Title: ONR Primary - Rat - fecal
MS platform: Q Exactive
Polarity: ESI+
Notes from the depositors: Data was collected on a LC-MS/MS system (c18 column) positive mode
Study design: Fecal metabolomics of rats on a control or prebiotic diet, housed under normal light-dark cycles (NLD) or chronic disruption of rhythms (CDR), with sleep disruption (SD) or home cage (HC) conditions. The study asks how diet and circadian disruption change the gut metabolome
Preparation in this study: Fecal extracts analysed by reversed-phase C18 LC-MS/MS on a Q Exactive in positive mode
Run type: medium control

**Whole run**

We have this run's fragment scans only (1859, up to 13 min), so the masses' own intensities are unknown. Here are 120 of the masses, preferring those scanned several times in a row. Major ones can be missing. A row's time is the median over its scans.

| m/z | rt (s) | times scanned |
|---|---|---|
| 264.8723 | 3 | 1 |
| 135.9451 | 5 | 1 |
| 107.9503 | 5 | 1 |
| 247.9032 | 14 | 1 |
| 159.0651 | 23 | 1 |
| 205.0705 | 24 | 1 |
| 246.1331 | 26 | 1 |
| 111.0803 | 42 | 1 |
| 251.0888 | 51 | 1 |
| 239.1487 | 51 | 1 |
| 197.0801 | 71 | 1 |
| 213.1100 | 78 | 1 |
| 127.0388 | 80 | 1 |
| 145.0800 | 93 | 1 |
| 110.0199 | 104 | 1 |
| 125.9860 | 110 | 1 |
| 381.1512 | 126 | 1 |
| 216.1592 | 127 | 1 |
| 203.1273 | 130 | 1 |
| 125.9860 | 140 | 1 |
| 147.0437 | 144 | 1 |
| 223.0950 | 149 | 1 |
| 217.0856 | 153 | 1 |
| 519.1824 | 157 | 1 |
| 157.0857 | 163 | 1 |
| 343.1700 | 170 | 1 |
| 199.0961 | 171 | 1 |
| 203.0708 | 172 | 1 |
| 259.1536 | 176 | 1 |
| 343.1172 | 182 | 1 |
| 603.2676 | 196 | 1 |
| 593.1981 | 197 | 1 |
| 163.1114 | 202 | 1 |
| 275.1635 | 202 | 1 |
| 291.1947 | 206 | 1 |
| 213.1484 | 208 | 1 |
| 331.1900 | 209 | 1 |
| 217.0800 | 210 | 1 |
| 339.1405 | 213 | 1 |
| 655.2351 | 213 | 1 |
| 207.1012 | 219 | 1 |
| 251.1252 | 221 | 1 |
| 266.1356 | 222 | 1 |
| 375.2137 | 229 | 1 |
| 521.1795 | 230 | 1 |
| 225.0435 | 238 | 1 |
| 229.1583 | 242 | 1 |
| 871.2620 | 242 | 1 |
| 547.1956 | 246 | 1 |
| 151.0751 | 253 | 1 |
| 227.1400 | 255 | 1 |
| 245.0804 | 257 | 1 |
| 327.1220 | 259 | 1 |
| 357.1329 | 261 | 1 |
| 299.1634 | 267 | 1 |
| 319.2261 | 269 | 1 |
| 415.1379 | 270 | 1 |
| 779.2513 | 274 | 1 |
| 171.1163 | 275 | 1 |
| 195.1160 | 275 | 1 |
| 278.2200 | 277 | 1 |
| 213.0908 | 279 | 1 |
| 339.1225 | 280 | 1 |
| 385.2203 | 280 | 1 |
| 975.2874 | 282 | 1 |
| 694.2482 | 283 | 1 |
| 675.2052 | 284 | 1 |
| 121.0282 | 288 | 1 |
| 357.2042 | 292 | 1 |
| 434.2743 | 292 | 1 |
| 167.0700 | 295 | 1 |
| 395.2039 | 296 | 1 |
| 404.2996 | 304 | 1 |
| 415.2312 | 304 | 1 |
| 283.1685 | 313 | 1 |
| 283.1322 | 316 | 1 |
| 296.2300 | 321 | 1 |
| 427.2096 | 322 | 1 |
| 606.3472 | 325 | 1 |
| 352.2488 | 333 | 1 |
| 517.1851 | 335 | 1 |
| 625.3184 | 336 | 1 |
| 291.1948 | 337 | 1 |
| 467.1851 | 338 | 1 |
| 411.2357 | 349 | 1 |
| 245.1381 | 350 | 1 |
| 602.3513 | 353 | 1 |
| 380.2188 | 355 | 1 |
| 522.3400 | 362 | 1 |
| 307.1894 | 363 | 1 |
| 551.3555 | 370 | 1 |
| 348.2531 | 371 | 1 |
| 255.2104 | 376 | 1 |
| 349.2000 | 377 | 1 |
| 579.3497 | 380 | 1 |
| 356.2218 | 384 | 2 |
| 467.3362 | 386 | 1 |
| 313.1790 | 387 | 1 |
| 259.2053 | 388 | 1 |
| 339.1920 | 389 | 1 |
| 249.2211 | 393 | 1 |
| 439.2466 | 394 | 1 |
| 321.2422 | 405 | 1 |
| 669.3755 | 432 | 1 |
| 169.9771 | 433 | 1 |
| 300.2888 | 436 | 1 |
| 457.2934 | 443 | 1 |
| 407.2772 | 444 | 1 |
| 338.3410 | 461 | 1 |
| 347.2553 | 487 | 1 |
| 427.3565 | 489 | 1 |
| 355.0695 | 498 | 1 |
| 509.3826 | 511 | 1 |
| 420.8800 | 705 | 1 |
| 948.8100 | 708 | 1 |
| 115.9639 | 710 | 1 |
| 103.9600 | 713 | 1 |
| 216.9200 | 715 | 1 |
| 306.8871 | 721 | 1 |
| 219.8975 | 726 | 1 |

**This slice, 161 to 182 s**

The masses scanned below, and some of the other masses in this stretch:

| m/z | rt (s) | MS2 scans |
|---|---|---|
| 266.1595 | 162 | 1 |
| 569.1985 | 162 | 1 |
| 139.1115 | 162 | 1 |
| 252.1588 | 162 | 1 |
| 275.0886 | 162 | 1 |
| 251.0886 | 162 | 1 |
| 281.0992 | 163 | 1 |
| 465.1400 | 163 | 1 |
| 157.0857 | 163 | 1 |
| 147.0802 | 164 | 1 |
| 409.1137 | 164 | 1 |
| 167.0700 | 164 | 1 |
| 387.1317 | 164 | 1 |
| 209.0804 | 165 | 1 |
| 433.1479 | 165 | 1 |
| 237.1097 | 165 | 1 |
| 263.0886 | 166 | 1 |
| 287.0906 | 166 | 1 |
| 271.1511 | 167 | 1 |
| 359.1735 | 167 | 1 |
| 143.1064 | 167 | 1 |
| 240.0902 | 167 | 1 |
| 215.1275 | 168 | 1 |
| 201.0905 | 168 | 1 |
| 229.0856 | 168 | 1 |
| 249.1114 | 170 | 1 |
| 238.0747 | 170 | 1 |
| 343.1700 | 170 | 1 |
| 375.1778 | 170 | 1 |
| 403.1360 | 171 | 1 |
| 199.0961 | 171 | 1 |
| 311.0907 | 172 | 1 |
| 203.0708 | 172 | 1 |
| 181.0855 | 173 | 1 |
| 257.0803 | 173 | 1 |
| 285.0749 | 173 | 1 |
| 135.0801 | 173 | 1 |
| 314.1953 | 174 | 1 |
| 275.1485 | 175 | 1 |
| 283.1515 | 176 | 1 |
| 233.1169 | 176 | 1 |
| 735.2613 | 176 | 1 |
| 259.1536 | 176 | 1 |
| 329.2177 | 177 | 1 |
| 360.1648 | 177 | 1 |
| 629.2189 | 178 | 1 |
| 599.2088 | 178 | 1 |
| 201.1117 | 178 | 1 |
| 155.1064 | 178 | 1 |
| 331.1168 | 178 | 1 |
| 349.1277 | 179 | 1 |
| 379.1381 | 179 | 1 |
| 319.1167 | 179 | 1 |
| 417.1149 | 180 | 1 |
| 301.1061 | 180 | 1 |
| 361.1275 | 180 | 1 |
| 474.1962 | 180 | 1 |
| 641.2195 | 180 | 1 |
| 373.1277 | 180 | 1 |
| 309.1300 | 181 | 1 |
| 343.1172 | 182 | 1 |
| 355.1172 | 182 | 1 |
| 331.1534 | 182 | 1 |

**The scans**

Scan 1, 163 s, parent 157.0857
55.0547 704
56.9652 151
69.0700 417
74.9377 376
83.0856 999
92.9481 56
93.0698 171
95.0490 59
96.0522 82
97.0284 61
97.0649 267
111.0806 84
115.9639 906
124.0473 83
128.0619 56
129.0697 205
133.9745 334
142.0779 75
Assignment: Composition C8H13O3+; not identified further. Estimated probability 1.00.
Peaks: 55.0547 C4H7+ loss of C4H6O3; 69.0700 C5H9+ loss of C3H4O3; 83.0856 C6H11+ loss of C2H2O3; 93.0698 C7H9+ loss of CH2O2 + H2O; 95.0490 C6H7O+ loss of C2H6O2; 97.0284 C5H5O2+ loss of C3H8O; 97.0649 C6H9O+ loss of C2H4O2; 111.0806 C7H11O+ loss of CH2O2

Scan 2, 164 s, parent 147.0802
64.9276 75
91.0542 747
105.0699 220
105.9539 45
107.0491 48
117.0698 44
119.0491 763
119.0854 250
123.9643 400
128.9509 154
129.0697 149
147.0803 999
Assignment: Composition C10H11O+; not identified further. Estimated probability 1.00.
Peaks: 91.0542 C7H7+ loss of C3H4O; 105.0699 C8H9+ loss of C2H2O; 107.0491 C7H7O+ loss of C3H4; 117.0698 C9H9+ loss of CH2O; 119.0491 C8H7O+ loss of C2H4; 119.0854 C9H11+ loss of CO; 129.0697 C10H9+ loss of H2O; 147.0803 C10H11O+ (precursor)

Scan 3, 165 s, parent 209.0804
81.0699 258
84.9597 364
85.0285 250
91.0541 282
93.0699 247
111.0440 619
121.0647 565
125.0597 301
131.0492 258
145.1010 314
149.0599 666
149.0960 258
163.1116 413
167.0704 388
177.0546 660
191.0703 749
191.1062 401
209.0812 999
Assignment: Composition C11H13O4+; not identified further. Estimated probability 1.00.
Peaks: 81.0699 C6H9+ loss of C5H4O4; 85.0285 C4H5O2+ loss of C7H8O2; 91.0541 C7H7+ loss of C4H6O4; 93.0699 C7H9+ loss of C4H4O4; 111.0440 C6H7O2+ loss of C5H6O2; 121.0647 C8H9O+ loss of C3H4O3; 125.0597 C7H9O2+ loss of C4H4O2; 131.0492 C9H7O+ loss of C2H6O3; 149.0599 C9H9O2+ loss of C2H4O2; 167.0704 C9H11O3+ loss of C2H2O; 177.0546 C10H9O3+ loss of CH4O; 191.0703 C11H11O3+ loss of H2O; 209.0812 C11H13O4+ (precursor)

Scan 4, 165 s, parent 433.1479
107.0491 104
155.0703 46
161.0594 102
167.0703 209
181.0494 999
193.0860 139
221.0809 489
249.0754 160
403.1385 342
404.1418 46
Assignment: Ion C22H25O9+, likely [M+H]+ of C22H24O9; structure open. Estimated probability 0.86.
Peaks: 107.0491 C7H7O+; 155.0703 C8H11O3+; 161.0594 C10H9O2+; 167.0703 C9H11O3+; 181.0494 C9H9O4+; 193.0860 C11H13O3+; 221.0809 C12H13O4+; 249.0754 C13H13O5+ loss of C9H12O4; 403.1385 C21H23O8+ loss of CH2O
Candidates for C22H24O9 [M+H]+, with the chance of each: C=C(C(=O)c1cc(OC)c(O)c(OC)c1)C(CO)C(=O)c1cc(OC)c(O)c(OC)c1, p=18%; COc1cc(C2OC(=O)C3C(c4cc(OC)c(O)c(OC)c4)OCC23)cc(OC)c1O (in silico), p=9%; other, p=73%

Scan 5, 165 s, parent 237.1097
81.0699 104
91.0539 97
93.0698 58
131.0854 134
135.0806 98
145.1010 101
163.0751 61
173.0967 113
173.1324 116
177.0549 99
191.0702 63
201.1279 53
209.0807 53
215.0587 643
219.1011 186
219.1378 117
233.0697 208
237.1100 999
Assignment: Composition C11H18NaO4+; not identified further. Another ion of the same compound would help confirm this.

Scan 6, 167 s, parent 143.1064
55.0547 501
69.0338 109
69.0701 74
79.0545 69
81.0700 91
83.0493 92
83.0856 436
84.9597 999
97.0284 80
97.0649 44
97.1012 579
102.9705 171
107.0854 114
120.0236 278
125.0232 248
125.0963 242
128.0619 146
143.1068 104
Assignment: Ion C8H15O2+, likely [M+H]+ of C8H14O2; structure open. Estimated probability 0.91.
Peaks: 55.0547 C4H7+ loss of C4H8O2; 69.0338 C4H5O+ loss of C4H10O; 69.0701 C5H9+ loss of C3H6O2; 79.0545 C6H7+; 81.0700 C6H9+ loss of C2H6O2; 83.0493 C5H7O+ loss of C3H8O; 83.0856 C6H11+ loss of C2H4O2; 97.0649 C6H9O+ loss of C2H6O; 97.1012 C7H13+ loss of CH2O2; 107.0854 C8H11+ loss of 2 H2O; 125.0963 C8H13O+ loss of H2O; 143.1068 C8H15O2+ (precursor)
Candidates for C8H14O2 [M+H]+, with the chance of each: CCCC1CCCC(=O)O1, p=22%; gamma-Octanolactone, CCCCC1CCC(=O)O1, p=8%; 4,7-dimethyloxepan-2-one, CC1CCC(C)OC(=O)C1, p=3%; other, p=67%

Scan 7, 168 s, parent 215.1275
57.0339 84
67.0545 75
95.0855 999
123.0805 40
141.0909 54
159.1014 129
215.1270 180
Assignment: Ion C11H19O4+, likely [M+H]+ of C11H18O4; structure open. Estimated probability 0.89.
Peaks: 57.0339 C3H5O+ loss of C8H14O3; 67.0545 C5H7+ loss of C6H12O4; 95.0855 C7H11+ loss of C4H8O4; 123.0805 C8H11O+ loss of C3H8O3; 141.0909 C8H13O2+ loss of C3H6O2; 159.1014 C8H15O3+ loss of C3H4O; 215.1270 C11H19O4+ (precursor)

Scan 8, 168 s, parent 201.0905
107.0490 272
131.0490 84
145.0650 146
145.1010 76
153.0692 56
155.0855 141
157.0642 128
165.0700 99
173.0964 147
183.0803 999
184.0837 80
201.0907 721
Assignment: Composition C13H13O2+; not identified further. Estimated probability 1.00.
Peaks: 107.0490 C7H7O+ loss of C6H6O; 131.0490 C9H7O+ loss of C4H6O; 145.0650 C10H9O+ loss of C3H4O; 145.1010 C11H13+ loss of C2O2; 153.0692 C12H9+ loss of CH4O2; 155.0855 C12H11+ loss of CH2O2; 157.0642 C11H9O+ loss of C2H4O; 165.0700 C13H9+ loss of 2 H2O; 173.0964 C12H13O+ loss of CO; 183.0803 C13H11O+ loss of H2O; 201.0907 C13H13O2+ (precursor)

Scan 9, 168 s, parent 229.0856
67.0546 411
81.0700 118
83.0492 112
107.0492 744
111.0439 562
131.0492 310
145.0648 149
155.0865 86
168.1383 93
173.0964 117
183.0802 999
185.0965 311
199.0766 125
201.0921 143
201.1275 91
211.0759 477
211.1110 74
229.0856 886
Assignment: Ion C14H13O3+, likely [M+H]+ of C14H12O3; structure open. Estimated probability 0.74.
Peaks: 67.0546 C5H7+ loss of C9H6O3; 81.0700 C6H9+ loss of C8H4O3; 83.0492 C5H7O+ loss of C9H6O2; 107.0492 C7H7O+ loss of C7H6O2; 111.0439 C6H7O2+ loss of C8H6O; 131.0492 C9H7O+ loss of C5H6O2; 145.0648 C10H9O+ loss of C4H4O2; 155.0865 C12H11+ loss of C2H2O3; 173.0964 C12H13O+ loss of C2O2; 183.0802 C13H11O+ loss of CH2O2; 185.0965 C13H13O+ loss of CO2; 211.0759 C14H11O2+ loss of H2O; 229.0856 C14H13O3+ (precursor)

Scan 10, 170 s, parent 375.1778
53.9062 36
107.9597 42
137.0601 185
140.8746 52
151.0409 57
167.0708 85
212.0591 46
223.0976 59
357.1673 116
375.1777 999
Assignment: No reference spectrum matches. Formula: undetermined. Precursor loses H2O to 357.1673. Low-mass fragments fit 167.0708 C9H11O3+, 137.0601 C8H9O2+.

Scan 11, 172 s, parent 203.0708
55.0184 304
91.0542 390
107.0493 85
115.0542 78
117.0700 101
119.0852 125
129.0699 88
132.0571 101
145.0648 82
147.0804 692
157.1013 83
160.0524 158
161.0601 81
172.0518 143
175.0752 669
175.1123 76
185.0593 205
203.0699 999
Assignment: Composition C12H11O3+; not identified further. Estimated probability 1.00.
Peaks: 55.0184 C3H3O+ loss of C9H8O2; 91.0542 C7H7+ loss of C5H4O3; 107.0493 C7H7O+ loss of C5H4O2; 115.0542 C9H7+ loss of C3H4O3; 117.0700 C9H9+ loss of C3H2O3; 119.0852 C9H11+ loss of C3O3; 129.0699 C10H9+ loss of C2H2O3; 132.0571 C9H8O+•; 145.0648 C10H9O+ loss of C2H2O2; 147.0804 C10H11O+ loss of C2O2; 160.0524 C10H8O2+•; 161.0601 C10H9O2+ loss of C2H2O; 172.0518 C11H8O2+•; 175.0752 C11H11O2+ loss of CO; 185.0593 C12H9O2+ loss of H2O; 203.0699 C12H11O3+ (precursor)

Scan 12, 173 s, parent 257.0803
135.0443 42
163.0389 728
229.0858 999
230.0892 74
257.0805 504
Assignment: Composition C15H13O4+; not identified further. Estimated probability 1.00.
Peaks: 135.0443 C8H7O2+ loss of C7H6O2; 163.0389 C9H7O3+ loss of C6H6O; 229.0858 C14H13O3+ loss of CO; 257.0805 C15H13O4+ (precursor)

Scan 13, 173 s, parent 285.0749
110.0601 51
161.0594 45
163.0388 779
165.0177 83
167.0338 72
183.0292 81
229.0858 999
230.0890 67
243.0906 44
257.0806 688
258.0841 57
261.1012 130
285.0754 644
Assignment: Tentative: Prunetin (C16H12O5, [M+H]+), COc1cc(O)c2c(=O)c(-c3ccc(O)cc3)coc2c1, or a close isomer.
Peaks: 163.0388 C9H7O3+ loss of C7H6O2; 167.0338 C8H7O4+ loss of C8H6O; 229.0858 C14H13O3+ loss of C2O2; 257.0806 C15H13O4+ loss of CO; 285.0754 C16H13O5+ (precursor)

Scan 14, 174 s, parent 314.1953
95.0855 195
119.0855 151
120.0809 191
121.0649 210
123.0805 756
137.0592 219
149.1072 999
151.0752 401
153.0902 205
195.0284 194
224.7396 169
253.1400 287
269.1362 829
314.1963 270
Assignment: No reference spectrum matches. Formula: undetermined. Low-mass fragments fit 149.1072 C9H13N2+, 123.0805 C8H11O+, 121.0649 C8H9O+, 120.0809 C8H10N+, 119.0855 C9H11+, 95.0855 C7H11+. Commonly read as 120.0809 (phenylalanine immonium), though other structures fit.

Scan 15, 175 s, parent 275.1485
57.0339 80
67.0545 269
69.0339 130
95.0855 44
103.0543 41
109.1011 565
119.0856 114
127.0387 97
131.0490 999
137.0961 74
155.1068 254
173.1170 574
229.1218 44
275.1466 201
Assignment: Best ion formula, uncertain: C13H23O6+. Estimated probability 0.88.
Peaks: 57.0339 C3H5O+; 67.0545 C5H7+; 69.0339 C4H5O+; 95.0855 C7H11+ loss of C6H12O6; 103.0543 C8H7+; 109.1011 C8H13+ loss of C5H10O6; 119.0856 C9H11+; 127.0387 C6H7O3+ loss of C7H16O3; 131.0490 C9H7O+; 137.0961 C9H13O+ loss of C4H10O5; 155.1068 C9H15O2+ loss of C4H8O4; 173.1170 C9H17O3+ loss of C4H6O3; 275.1466 C13H23O6+ (precursor)

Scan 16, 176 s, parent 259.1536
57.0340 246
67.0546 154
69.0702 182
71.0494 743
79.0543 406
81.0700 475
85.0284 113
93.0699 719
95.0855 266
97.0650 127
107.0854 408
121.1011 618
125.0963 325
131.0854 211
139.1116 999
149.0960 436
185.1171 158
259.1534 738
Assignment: Best ion formula, uncertain: C13H23O5+. Estimated probability 0.84.
Peaks: 57.0340 C3H5O+; 67.0546 C5H7+ loss of C8H16O5; 69.0702 C5H9+ loss of C8H14O5; 71.0494 C4H7O+ loss of C9H16O4; 79.0543 C6H7+ loss of C7H16O5; 81.0700 C6H9+ loss of C7H14O5; 85.0284 C4H5O2+ loss of C9H18O3; 93.0699 C7H9+ loss of C6H14O5; 95.0855 C7H11+ loss of C6H12O5; 97.0650 C6H9O+ loss of C7H14O4; 107.0854 C8H11+ loss of C5H12O5; 121.1011 C9H13+ loss of C4H10O5; 125.0963 C8H13O+ loss of C5H10O4; 131.0854 C10H11+; 139.1116 C9H15O+ loss of C4H8O4; 149.0960 C10H13O+; 185.1171 C10H17O3+ loss of C3H6O2; 259.1534 C13H23O5+ (precursor)

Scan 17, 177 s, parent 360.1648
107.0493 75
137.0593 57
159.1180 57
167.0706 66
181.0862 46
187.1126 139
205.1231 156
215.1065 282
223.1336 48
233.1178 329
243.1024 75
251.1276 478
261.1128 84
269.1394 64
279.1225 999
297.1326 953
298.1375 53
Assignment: Ion C16H26NO8+, likely [M+NH4]+ of C16H22O8; structure open. Estimated probability 0.94.
Peaks: 107.0493 C7H7O+; 137.0593 C8H9O2+; 167.0706 C9H11O3+ loss of C7H15NO5; 181.0862 C10H13O3+ loss of C6H13NO5; 187.1126 C13H15O+; 205.1231 C13H17O2+ loss of C3H9NO6; 215.1065 C14H15O2+; 223.1336 C13H19O3+ loss of C3H7NO5; 233.1178 C14H17O3+; 243.1024 C15H15O3+; 251.1276 C14H19O4+ loss of C2H7NO4; 261.1128 C15H17O4+; 279.1225 C15H19O5+; 297.1326 C15H21O6+ loss of CH5NO2
Candidates for C16H22O8 [M+NH4]+, with the chance of each: O=C(O)C1CCC(C(=O)O)(C2(C(=O)O)CCC(C(=O)O)CC2)CC1, p=13%; O=C(O)C1CCCCC1(C(=O)O)C1(C(=O)O)CCCCC1C(=O)O, p=9%; O=COC1CCCC(C2CCC(C(=O)O)C(C(=O)O)C2)C1C(=O)O, p=9%; O=C(O)C1CCCC(C(=O)O)(C2(C(=O)O)CCCCC2C(=O)O)C1, p=7%; O=C(O)C1CCC(C(=O)O)(C2(C(=O)O)CCCC(C(=O)O)C2)CC1, p=4%; other, p=58%

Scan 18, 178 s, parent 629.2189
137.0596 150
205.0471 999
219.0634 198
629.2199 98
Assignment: Ion C30H38NaO13+, likely [M+Na]+ of C30H38O13; structure open. Estimated probability 0.74.
Peaks: 137.0596 C8H9O2+; 205.0471 C9H10NaO4+; 219.0634 C10H12NaO4+; 629.2199 C30H38NaO13+ (precursor)

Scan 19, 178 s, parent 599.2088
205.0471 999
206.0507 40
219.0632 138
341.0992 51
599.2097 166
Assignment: Ion C29H36NaO12+, likely [M+Na]+ of C29H36O12; structure open. Estimated probability 0.98.
Peaks: 205.0471 C9H10NaO4+; 219.0632 C10H12NaO4+; 341.0992 C17H18NaO6+; 599.2097 C29H36NaO12+ (precursor)

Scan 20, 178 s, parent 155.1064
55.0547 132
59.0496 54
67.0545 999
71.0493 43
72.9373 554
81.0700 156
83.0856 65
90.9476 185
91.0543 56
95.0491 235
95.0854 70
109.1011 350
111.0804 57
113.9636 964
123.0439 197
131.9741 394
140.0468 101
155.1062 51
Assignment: Composition C9H15O2+; not identified further. May be an in-source fragment. Some main peaks are unassigned, so the spectrum may be mixed.

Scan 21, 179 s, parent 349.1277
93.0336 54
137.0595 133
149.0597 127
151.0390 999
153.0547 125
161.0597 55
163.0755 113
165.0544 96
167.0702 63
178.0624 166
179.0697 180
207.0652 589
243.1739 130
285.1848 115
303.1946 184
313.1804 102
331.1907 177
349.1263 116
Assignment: Ion C18H21O7+, likely [M+H]+ of C18H20O7; structure open. Estimated probability 0.84.
Peaks: 93.0336 C6H5O+; 137.0595 C8H9O2+; 149.0597 C9H9O2+; 151.0390 C8H7O3+ loss of C10H14O4; 153.0547 C8H9O3+ loss of C10H12O4; 161.0597 C10H9O2+ loss of C8H12O5; 163.0755 C10H11O2+ loss of C8H10O5; 165.0544 C9H9O3+ loss of C9H12O4; 167.0702 C9H11O3+ loss of C9H10O4; 178.0624 C10H10O3+•; 179.0697 C10H11O3+ loss of C8H10O4; 207.0652 C11H11O4+ loss of C7H10O3; 349.1263 C18H21O7+ (precursor)
Candidates for C18H20O7 [M+H]+, with the chance of each: COc1cc(C(=O)C(CO)c2cc(OC)c(O)c(OC)c2)ccc1O, p=15%; COc1cc(C(=O)C(CO)Oc2c(OC)cccc2OC)ccc1O (in silico), p=7%; other, p=78%

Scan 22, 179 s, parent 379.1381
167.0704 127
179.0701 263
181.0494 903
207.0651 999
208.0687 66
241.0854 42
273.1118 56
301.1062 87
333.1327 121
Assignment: Ion C19H23O8+, likely [M+H]+ of C19H22O8; structure open. Estimated probability 0.96.
Peaks: 167.0704 C9H11O3+; 179.0701 C10H11O3+; 181.0494 C9H9O4+ loss of C10H14O4; 207.0651 C11H11O4+ loss of C8H12O4; 241.0854 C15H13O3+ loss of C4H10O5; 273.1118 C16H17O4+ loss of C3H6O4; 301.1062 C17H17O5+ loss of C2H6O3; 333.1327 C18H21O6+ loss of CH2O2
Candidates for C19H22O8 [M+H]+, with the chance of each: COc1cc(C(=O)C(CO)c2cc(OC)c(O)c(OC)c2)cc(OC)c1O, p=19%; COc1cc(C(=O)C(CO)Oc2c(OC)cccc2OC)cc(OC)c1O, p=7%; other, p=74%

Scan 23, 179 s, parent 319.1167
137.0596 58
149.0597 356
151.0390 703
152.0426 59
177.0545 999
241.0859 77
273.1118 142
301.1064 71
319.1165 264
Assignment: Ion C17H19O6+, likely [M+H]+ of C17H18O6; structure open. Estimated probability 1.00.
Peaks: 137.0596 C8H9O2+ loss of C9H10O4; 149.0597 C9H9O2+ loss of C8H10O4; 151.0390 C8H7O3+ loss of C9H12O3; 177.0545 C10H9O3+ loss of C7H10O3; 241.0859 C15H13O3+ loss of C2H6O3; 273.1118 C16H17O4+ loss of CH2O2; 301.1064 C17H17O5+ loss of H2O; 319.1165 C17H19O6+ (precursor)
Candidates for C17H18O6 [M+H]+, with the chance of each: COc1cc(C(=O)C(CO)c2ccc(O)c(OC)c2)ccc1O, p=36%; Erone, COc1cc(C(=O)C(CO)Oc2ccccc2OC)ccc1O, p=18%; COc1ccc(C(=O)C(O)Cc2ccc(O)c(OC)c2)c(O)c1, p=7%; COc1ccc(O)c(C(=O)C(CO)c2ccc(OC)c(O)c2)c1, p=4%; other, p=35%

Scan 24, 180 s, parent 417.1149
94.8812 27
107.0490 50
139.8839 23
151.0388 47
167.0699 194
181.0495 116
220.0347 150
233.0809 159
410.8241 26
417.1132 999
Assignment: Ion C19H22NaO9+, likely [M+Na]+ of C19H22O9; structure open. A better scan would help confirm this. Estimated probability 0.77.
Peaks: 107.0490 C7H7O+; 151.0388 C8H7O3+; 167.0699 C9H11O3+; 181.0495 C9H9O4+; 220.0347 C9H9NaO5+•; 233.0809 C13H13O4+ loss of C6H9NaO5; 417.1132 C19H22NaO9+ (precursor)
Candidates for C19H22O9 [M+Na]+, with the chance of each: COc1cc(C(O)C(CO)Oc2c(OC)cc(C(=O)O)cc2OC)ccc1O, p=25%; other, p=75%

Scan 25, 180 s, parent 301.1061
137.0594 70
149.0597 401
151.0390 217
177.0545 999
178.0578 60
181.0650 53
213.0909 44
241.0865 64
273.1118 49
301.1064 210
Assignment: Comes out with scan 23, and together they fit one molecule, C17H18O6, as [M+H]+ there and [M+H-H2O]+ here. So this ion is probably C17H17O5+.
Peaks: 137.0594 C8H9O2+ loss of C9H8O3; 149.0597 C9H9O2+ loss of C8H8O3; 151.0390 C8H7O3+ loss of C9H10O2; 177.0545 C10H9O3+ loss of C7H8O2; 213.0909 C14H13O2+ loss of C3H4O3; 241.0865 C15H13O3+ loss of C2H4O2; 301.1064 C17H17O5+ (precursor)

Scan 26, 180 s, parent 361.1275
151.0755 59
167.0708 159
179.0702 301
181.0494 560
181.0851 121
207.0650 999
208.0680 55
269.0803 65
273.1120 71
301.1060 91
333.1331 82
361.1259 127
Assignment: Comes out with scan 22, and together they fit one molecule, C19H22O8, as [M+H]+ there and [M+H-H2O]+ here. The ion is then C19H21O7+.
Peaks: 151.0755 C9H11O2+; 167.0708 C9H11O3+ loss of C10H10O4; 179.0702 C10H11O3+ loss of C9H10O4; 181.0494 C9H9O4+ loss of C10H12O3; 181.0851 C10H13O3+ loss of C9H8O4; 207.0650 C11H11O4+ loss of C8H10O3; 269.0803 C16H13O4+ loss of C3H8O3; 273.1120 C16H17O4+ loss of C3H4O3; 301.1060 C17H17O5+ loss of C2H4O2; 333.1331 C18H21O6+ loss of CO; 361.1259 C19H21O7+ (precursor)

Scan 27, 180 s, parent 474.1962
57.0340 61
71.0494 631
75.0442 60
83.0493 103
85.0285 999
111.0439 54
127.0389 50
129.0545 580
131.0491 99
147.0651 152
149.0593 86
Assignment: Ion C21H32NO11+, likely [M+NH4]+ of C21H28O11; structure open. Estimated probability 0.98. Class: Cinnamic acids and derivatives.
Peaks: 57.0340 C3H5O+; 71.0494 C4H7O+; 75.0442 C3H7O2+; 83.0493 C5H7O+; 85.0285 C4H5O2+; 111.0439 C6H7O2+; 127.0389 C6H7O3+; 129.0545 C6H9O3+; 131.0491 C9H7O+; 147.0651 C6H11O4+; 149.0593 C9H9O2+

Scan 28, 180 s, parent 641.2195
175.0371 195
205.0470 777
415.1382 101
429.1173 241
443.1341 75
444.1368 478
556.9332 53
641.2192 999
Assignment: Ion C31H38NaO13+, likely [M+Na]+ of C31H38O13; structure open. Estimated probability 0.97.
Peaks: 175.0371 C8H8NaO3+; 205.0470 C9H10NaO4+; 415.1382 C22H23O8+; 429.1173 C22H21O9+; 443.1341 C23H23O9+ loss of C8H15NaO4; 641.2192 C31H38NaO13+ (precursor)

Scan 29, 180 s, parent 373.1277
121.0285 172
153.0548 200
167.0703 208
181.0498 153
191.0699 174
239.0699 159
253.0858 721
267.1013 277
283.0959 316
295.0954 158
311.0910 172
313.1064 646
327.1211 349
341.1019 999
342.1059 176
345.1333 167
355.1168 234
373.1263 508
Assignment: Composition C20H21O7+; not identified further. Estimated probability 0.99.
Peaks: 121.0285 C7H5O2+; 153.0548 C8H9O3+; 167.0703 C9H11O3+; 181.0498 C9H9O4+ loss of C11H12O3; 191.0699 C11H11O3+ loss of C9H10O4; 239.0699 C15H11O3+ loss of C5H10O4; 253.0858 C16H13O3+ loss of C4H8O4; 267.1013 C17H15O3+ loss of C3H6O4; 283.0959 C17H15O4+ loss of C3H6O3; 295.0954 C18H15O4+ loss of C2H6O3; 311.0910 C18H15O5+ loss of C2H6O2; 313.1064 C18H17O5+ loss of C2H4O2; 341.1019 C19H17O6+ loss of CH4O; 345.1333 C19H21O6+ loss of CO; 355.1168 C20H19O6+ loss of H2O; 373.1263 C20H21O7+ (precursor)

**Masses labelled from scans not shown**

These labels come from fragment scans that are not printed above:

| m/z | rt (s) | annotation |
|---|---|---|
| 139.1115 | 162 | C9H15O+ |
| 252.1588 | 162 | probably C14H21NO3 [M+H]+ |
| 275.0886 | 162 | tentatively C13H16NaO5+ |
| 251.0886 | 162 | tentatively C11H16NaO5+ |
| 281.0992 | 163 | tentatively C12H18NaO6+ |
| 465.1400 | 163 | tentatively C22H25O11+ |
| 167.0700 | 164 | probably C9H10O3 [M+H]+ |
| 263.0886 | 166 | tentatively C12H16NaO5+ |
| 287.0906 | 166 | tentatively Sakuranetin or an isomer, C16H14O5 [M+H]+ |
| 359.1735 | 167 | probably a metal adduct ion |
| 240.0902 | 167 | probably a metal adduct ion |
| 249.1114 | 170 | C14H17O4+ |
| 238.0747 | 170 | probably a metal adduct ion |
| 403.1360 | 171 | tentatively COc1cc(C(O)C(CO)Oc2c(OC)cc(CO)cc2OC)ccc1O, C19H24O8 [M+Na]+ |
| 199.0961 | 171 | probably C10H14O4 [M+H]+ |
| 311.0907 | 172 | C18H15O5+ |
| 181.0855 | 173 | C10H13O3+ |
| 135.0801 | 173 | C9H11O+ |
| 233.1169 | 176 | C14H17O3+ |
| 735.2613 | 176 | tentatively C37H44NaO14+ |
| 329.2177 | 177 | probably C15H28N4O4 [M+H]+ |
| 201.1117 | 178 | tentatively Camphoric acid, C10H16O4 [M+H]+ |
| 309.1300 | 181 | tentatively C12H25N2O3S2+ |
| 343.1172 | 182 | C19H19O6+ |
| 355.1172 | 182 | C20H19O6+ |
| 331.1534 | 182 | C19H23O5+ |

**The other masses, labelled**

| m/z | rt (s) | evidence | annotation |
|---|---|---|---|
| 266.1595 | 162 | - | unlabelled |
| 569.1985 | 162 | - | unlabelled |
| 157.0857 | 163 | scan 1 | C8H13O3+ |
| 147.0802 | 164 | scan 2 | C10H11O+ |
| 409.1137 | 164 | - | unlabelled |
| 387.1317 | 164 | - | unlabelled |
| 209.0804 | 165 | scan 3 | C11H13O4+ |
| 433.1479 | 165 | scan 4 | probably C22H24O9 [M+H]+ |
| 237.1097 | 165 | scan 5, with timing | probably [M+Na]+ of the molecule that gives 215.1275 (C11H18O4) |
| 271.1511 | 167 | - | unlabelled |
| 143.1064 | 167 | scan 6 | probably C8H14O2 [M+H]+ |
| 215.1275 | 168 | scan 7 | probably C11H18O4 [M+H]+ |
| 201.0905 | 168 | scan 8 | C13H13O2+ |
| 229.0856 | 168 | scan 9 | probably C14H12O3 [M+H]+ |
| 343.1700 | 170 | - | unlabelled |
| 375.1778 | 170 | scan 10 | unlabelled |
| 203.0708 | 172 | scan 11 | C12H11O3+ |
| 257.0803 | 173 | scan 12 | C15H13O4+ |
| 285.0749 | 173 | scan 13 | tentatively Prunetin or an isomer, C16H12O5 [M+H]+ |
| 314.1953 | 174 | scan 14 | unlabelled |
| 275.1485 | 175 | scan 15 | tentatively C13H23O6+ |
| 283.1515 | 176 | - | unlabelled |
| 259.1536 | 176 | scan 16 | tentatively C13H23O5+ |
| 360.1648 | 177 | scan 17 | probably C16H22O8 [M+NH4]+ |
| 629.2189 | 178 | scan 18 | probably C30H38O13 [M+Na]+ |
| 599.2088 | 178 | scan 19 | probably C29H36O12 [M+Na]+ |
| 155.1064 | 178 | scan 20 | probably C9H15O2+ (the spectrum may be mixed) |
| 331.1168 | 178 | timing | probably [M+H-H2O]+ of the molecule that gives 349.1277 (C18H20O7) |
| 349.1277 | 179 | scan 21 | probably C18H20O7 [M+H]+ |
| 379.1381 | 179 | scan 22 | probably C19H22O8 [M+H]+ |
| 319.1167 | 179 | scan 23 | probably C17H18O6 [M+H]+ |
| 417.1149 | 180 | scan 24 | probably C19H22O9 [M+Na]+ |
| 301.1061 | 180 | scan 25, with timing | probably [M+H-H2O]+ of the molecule that gives 319.1167 (C17H18O6) |
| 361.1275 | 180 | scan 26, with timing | probably [M+H-H2O]+ of the molecule that gives 379.1381 (C19H22O8) |
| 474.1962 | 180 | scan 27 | probably C21H28O11 [M+NH4]+ |
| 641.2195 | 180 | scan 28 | probably C31H38O13 [M+Na]+ |
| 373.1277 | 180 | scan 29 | C20H21O7+ |

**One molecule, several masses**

- At 168 s, 2 masses probably come from one molecule, C11H18O4: 215.1275 [M+H]+ and 237.1097 [M+Na]+.
- At 179 s, 2 masses probably come from one molecule, C18H20O7: 349.1277 [M+H]+ and 331.1168 [M+H-H2O]+.
- At 179 s, 2 masses probably come from one molecule, C19H22O8: 379.1381 [M+H]+ and 361.1275 [M+H-H2O]+.
- At 179 s, 2 masses probably come from one molecule, C17H18O6: 319.1167 [M+H]+ and 301.1061 [M+H-H2O]+.